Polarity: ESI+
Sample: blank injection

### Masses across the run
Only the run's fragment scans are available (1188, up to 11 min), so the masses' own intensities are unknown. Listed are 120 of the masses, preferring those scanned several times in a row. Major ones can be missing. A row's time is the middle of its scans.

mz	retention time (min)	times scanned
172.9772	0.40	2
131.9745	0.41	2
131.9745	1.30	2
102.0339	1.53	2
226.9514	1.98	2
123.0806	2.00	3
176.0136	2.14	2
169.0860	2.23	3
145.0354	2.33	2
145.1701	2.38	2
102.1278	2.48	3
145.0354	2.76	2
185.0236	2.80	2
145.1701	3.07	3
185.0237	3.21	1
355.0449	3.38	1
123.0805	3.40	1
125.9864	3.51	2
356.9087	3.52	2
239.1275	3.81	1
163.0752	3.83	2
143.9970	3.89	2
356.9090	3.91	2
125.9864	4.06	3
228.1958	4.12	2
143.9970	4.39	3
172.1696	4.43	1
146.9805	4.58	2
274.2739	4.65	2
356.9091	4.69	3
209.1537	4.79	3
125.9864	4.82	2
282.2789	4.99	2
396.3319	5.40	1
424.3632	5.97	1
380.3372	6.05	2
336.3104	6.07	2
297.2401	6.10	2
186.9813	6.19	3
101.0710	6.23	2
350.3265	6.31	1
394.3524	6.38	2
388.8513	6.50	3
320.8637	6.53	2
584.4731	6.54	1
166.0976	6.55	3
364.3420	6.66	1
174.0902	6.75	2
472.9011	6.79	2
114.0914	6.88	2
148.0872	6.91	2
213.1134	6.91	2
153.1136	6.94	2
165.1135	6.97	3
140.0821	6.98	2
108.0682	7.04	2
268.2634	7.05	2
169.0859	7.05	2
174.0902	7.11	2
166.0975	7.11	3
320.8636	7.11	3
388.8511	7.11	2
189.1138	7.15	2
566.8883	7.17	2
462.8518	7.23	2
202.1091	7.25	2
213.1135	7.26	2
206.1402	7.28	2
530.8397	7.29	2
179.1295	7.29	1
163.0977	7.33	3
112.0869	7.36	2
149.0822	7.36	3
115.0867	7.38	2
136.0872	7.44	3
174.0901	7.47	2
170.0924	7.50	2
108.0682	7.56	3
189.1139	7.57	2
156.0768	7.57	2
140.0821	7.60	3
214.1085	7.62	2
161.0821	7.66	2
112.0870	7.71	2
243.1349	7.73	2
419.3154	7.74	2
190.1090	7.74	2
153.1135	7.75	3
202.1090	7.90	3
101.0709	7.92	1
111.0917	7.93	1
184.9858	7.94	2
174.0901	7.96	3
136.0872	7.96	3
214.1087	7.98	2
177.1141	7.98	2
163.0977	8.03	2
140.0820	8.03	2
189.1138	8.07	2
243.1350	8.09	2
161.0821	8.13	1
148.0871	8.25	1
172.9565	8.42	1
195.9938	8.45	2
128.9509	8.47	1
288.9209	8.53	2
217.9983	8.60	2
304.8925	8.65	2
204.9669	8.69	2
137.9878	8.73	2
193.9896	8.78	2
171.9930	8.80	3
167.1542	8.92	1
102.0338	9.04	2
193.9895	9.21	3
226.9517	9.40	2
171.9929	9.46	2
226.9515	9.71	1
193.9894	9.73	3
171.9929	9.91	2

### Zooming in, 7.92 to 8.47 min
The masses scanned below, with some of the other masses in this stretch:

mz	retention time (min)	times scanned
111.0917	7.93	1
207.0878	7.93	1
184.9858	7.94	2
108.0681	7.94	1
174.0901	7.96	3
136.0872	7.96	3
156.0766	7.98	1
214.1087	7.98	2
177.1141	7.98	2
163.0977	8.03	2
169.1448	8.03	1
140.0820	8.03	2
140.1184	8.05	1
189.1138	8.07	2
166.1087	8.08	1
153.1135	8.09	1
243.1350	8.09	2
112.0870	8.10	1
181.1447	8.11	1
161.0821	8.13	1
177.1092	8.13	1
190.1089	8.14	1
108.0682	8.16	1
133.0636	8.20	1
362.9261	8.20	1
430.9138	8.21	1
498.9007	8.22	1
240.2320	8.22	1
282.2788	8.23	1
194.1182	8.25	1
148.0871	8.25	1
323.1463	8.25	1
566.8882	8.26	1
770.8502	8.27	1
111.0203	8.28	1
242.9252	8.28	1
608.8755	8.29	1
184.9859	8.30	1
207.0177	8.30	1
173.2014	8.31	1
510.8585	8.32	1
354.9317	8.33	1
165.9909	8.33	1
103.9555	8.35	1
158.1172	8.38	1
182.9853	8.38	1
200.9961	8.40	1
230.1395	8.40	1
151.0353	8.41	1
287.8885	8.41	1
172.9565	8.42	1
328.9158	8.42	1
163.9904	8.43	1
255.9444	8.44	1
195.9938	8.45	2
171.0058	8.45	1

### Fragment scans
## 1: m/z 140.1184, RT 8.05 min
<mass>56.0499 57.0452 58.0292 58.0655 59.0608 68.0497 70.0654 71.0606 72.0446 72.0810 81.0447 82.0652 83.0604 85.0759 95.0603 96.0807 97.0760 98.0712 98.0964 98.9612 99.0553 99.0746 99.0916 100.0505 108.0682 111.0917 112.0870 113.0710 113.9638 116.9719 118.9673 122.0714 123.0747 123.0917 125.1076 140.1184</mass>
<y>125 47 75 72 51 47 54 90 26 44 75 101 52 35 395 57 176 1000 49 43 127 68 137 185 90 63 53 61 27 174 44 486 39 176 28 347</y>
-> Precursor loses NH3 to 123.0917, C3H6 to 98.0712, C2H7N to 95.0603. Assigned product ions: 123.0917 C7H11N2+, 99.0916 C5H11N2+, 98.0712 C4H8N3+, 97.0760 C5H9N2+, 95.0603 C5H7N2+, 56.0499 C3H6N+. Ion C7H14N3+, likely [M+H]+ of C7H13N3; structure open. (p = 0.87)

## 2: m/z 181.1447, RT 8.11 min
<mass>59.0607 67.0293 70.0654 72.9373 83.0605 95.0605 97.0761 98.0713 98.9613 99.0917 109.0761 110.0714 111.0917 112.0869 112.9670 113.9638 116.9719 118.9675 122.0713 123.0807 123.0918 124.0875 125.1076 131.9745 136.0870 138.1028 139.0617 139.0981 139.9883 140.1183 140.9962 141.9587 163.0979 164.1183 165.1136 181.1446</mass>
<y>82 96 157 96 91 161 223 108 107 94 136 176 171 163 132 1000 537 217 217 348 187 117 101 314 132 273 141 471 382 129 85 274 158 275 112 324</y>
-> Precursor loses NH3 to 164.1183, C3H6 to 139.0981, C2H7N to 136.0870, C3H9N to 122.0713. Ion formula C9H17N4+; adduct and structure open. This ion alone may not settle the call.

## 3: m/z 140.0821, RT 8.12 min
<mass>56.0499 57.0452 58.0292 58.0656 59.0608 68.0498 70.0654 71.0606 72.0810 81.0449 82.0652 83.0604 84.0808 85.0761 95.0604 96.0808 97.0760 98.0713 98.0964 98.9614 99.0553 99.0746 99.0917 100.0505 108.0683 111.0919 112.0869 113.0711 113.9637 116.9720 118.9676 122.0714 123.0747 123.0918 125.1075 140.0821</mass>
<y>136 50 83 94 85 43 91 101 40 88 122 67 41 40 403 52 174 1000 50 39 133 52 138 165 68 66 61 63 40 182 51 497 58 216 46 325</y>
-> Precursor loses H2O to 122.0714, C2H2O to 98.0713, HNCO to 97.0760, CH3NO to 95.0604. Ion C6H10N3O+, likely [M+H]+ of C6H9N3O; structure open. (p = 0.84)

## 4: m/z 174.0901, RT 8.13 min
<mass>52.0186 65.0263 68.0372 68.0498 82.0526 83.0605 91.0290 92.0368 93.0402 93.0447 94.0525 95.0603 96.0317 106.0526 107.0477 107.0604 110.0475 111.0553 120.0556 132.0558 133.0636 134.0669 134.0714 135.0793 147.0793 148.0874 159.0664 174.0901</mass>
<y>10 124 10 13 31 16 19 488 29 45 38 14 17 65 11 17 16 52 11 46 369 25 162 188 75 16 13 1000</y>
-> Precursor loses HCN to 147.0793. Fragments with one fitting formula: 134.0714 C7H8N3+, 132.0558 C7H6N3+. No formula scored well. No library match.

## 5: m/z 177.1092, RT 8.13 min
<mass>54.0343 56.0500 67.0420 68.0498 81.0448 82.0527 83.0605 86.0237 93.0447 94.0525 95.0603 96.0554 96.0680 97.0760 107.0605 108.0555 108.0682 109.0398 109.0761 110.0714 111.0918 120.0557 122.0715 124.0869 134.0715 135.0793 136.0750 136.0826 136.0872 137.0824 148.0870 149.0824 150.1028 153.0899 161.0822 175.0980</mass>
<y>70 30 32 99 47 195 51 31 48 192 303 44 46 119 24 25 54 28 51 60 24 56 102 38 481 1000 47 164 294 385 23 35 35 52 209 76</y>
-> Fragments with one fitting formula: 110.0714 C5H8N3+, 109.0761 C6H9N2+, 97.0760 C5H9N2+, 95.0603 C5H7N2+. No formula scored well. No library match.

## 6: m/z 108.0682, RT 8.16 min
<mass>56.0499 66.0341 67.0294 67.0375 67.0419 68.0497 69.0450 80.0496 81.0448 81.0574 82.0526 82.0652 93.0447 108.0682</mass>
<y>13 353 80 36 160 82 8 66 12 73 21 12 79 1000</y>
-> Precursor loses HCN to 81.0574. Fragments with one fitting formula: 93.0447 C5H5N2+, 80.0496 C5H6N+, 68.0497 C4H6N+, 67.0294 C3H3N2+, 66.0341 C4H4N+. No formula scored well. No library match.

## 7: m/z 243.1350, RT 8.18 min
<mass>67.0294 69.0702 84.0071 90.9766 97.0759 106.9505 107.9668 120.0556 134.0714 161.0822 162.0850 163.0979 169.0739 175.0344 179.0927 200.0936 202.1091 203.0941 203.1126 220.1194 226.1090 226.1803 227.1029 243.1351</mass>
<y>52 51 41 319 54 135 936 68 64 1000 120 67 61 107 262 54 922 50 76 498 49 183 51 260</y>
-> Ion formula C12H15N6+; adduct and structure open. This ion alone may not settle the call. Much of the strong signal is not assigned to this ion.

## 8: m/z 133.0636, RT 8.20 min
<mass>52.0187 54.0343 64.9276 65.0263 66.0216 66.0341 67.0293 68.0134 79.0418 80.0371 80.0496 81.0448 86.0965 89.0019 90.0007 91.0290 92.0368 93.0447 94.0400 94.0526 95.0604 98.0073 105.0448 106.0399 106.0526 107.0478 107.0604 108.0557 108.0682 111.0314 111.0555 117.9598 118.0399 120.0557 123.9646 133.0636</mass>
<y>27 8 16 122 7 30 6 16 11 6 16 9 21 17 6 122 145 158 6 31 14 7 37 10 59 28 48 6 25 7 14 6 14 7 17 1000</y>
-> Precursor loses HCN to 106.0526. Fragments with one fitting formula: 105.0448 C6H5N2+, 93.0447 C5H5N2+, 91.0290 C5H3N2+, 86.0965 C5H12N+, 66.0341 C4H4N+. No formula scored well. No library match.

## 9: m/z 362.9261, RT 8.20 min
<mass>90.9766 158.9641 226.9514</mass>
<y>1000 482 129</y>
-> Reads as salt cluster ion. (p = 0.94)

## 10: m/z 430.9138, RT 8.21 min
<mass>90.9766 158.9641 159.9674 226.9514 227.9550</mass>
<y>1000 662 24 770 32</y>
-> Reads as salt cluster ion. (p = 0.84)

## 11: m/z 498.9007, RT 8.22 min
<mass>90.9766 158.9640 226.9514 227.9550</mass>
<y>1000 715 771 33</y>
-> Reads as salt cluster ion. (p = 0.96)

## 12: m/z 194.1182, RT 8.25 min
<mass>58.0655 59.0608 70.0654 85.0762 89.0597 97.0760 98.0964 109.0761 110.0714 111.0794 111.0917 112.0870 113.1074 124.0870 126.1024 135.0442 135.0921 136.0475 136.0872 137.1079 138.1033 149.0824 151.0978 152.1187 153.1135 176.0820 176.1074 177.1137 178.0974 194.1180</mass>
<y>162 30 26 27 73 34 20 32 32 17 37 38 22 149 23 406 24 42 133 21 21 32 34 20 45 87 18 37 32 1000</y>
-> Precursor loses C3H9N to 135.0442. Ion formula probably C11H16NO2+. (p = 0.85).
Candidates for C11H16NO2 [M]+, with the chance of each: (4-carboxyphenyl)methyl-trimethylazanium, C[N+](C)(C)Cc1ccc(C(=O)O)cc1 26%; (3-carboxyphenyl)methyl-trimethylazanium, C[N+](C)(C)Cc1cccc(C(=O)O)c1 9%; none of these 65%

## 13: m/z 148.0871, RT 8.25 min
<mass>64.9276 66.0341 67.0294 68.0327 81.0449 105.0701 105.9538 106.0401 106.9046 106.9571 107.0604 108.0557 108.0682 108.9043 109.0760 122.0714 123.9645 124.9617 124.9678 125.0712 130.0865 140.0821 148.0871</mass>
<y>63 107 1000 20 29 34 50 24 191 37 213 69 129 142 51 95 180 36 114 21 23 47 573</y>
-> Ion formula probably C8H10N3+. (p = 0.88)

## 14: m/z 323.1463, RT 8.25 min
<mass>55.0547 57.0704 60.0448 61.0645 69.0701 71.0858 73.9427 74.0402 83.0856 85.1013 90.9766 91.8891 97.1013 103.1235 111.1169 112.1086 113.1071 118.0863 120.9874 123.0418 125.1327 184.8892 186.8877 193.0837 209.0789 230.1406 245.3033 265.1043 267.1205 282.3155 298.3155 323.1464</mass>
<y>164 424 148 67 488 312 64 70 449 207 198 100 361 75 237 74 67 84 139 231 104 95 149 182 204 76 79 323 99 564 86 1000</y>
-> Ion formula probably C15H24NaO6+. This scan alone may not settle the call. (p = 0.80)

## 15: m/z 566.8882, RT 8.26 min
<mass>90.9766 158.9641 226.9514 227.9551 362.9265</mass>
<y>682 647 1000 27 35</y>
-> Reads as salt cluster ion. (p = 0.80)

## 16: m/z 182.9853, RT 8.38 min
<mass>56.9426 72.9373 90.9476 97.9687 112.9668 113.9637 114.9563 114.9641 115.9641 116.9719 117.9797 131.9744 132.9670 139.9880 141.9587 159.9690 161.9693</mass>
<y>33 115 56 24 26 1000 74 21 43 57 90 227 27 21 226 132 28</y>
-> Reads as inorganic or metal-containing ion. (p = 0.80)

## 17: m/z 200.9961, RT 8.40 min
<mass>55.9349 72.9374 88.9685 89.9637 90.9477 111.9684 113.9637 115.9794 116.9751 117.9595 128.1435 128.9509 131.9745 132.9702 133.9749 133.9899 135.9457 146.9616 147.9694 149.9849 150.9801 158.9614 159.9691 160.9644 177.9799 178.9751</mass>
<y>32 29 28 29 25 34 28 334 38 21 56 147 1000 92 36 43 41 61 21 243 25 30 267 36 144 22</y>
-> Reads as inorganic or metal-containing ion. (p = 0.80)

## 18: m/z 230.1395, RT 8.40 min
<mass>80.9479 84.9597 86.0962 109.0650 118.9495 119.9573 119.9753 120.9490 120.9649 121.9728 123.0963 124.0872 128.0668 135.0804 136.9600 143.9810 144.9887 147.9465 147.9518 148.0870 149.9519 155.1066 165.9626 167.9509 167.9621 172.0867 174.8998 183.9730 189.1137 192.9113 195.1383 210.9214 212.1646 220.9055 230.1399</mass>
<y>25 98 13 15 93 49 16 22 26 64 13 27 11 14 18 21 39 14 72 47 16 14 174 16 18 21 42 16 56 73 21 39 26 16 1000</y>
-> Ion formula probably C12H16N5+. This scan alone may not settle the call.

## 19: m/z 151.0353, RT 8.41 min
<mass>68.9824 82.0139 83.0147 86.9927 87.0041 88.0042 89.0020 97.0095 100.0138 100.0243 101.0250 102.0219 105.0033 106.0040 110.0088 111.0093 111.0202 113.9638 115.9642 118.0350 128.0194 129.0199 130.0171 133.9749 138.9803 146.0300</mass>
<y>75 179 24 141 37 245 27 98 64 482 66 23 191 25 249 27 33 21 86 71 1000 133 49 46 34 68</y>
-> Likely magnesium adduct ion: MgC5H7N2O2+. (p = 0.79)

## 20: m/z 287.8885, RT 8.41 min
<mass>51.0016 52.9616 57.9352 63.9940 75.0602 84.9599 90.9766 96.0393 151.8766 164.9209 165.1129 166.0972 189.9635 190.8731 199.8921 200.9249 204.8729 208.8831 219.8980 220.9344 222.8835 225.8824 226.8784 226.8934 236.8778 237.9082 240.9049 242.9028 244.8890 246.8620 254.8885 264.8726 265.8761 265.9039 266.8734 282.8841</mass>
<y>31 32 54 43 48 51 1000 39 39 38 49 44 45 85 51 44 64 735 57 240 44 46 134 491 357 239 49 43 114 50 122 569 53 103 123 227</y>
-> Reads as inorganic or metal-containing ion. (p = 0.80)

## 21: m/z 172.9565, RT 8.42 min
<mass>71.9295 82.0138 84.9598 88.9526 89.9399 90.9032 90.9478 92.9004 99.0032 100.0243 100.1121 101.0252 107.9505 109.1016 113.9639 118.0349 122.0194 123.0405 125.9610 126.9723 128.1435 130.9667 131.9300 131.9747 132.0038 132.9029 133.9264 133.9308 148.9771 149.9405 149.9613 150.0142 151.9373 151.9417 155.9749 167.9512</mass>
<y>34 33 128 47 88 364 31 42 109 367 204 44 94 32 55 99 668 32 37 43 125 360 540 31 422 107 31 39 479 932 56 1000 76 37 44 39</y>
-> Reads as inorganic or metal-containing ion. (p = 0.80)

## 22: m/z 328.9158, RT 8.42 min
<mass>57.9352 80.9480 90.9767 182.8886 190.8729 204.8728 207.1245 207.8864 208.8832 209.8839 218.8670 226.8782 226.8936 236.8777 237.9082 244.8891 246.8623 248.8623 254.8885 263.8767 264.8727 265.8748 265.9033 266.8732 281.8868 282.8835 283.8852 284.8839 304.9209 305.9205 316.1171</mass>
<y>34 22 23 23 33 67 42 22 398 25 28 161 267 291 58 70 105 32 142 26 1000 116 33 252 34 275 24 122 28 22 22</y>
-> Reads as inorganic or metal-containing ion. (p = 0.80)

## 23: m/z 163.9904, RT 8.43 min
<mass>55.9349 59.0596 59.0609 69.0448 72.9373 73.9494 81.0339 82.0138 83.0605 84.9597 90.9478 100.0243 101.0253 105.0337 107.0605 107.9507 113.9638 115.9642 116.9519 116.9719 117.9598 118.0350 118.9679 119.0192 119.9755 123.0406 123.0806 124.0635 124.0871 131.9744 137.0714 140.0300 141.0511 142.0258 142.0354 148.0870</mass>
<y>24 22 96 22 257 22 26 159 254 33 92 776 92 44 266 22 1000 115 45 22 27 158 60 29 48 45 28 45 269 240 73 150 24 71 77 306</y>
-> Likely iron adduct ion: FeC5H6N3+. (p = 0.80)

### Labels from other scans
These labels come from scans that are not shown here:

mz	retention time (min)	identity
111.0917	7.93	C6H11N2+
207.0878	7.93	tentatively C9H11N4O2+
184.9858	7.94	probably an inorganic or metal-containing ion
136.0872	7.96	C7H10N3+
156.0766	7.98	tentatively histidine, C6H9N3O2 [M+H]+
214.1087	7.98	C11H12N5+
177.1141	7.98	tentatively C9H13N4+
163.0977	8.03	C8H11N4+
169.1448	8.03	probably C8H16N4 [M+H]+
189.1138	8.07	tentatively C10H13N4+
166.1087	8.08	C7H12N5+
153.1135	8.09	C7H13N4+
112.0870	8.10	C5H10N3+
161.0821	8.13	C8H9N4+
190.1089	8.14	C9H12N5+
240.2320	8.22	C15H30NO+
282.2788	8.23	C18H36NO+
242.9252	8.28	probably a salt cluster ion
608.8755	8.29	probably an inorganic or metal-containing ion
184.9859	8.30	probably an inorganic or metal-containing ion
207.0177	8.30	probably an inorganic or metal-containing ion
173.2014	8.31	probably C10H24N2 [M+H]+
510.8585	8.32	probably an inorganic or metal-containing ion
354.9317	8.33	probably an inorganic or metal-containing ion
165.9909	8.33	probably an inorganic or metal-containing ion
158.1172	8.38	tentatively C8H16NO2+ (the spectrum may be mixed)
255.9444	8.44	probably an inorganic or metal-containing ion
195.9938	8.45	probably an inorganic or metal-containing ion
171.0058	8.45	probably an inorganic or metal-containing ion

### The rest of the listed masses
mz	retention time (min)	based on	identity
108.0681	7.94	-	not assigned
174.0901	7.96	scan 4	not assigned
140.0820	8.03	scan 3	probably C6H9N3O [M+H]+
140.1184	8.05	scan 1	probably C7H13N3 [M+H]+
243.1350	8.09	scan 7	probably C12H15N6+ (the spectrum may be mixed)
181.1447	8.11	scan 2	probably C9H17N4+
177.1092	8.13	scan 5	not assigned
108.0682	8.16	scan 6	not assigned
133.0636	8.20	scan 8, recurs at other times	not assigned (perhaps background, or a peak's tail)
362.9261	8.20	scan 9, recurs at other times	probably a salt cluster ion (perhaps background, or a peak's tail)
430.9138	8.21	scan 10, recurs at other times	probably a salt cluster ion (perhaps background, or a peak's tail)
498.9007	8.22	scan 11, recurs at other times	probably a salt cluster ion (perhaps background, or a peak's tail)
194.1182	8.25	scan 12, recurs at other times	tentatively C11H16NO2+ (perhaps background, or a peak's tail)
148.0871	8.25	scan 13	tentatively C8H10N3+
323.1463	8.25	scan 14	tentatively C15H24NaO6+
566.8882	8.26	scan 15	probably a salt cluster ion
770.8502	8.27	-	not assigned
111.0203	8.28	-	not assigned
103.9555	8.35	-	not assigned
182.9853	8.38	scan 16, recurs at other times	probably an inorganic or metal-containing ion (perhaps background, or a peak's tail)
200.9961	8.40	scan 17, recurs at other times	probably an inorganic or metal-containing ion (perhaps background, or a peak's tail)
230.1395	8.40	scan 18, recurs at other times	tentatively C12H16N5+ (perhaps background, or a peak's tail)
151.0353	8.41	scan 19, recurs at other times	probably a magnesium adduct ion (perhaps background, or a peak's tail)
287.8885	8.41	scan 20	probably an inorganic or metal-containing ion
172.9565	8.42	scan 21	probably an inorganic or metal-containing ion
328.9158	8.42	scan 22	probably an inorganic or metal-containing ion
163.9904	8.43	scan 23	probably an iron adduct ion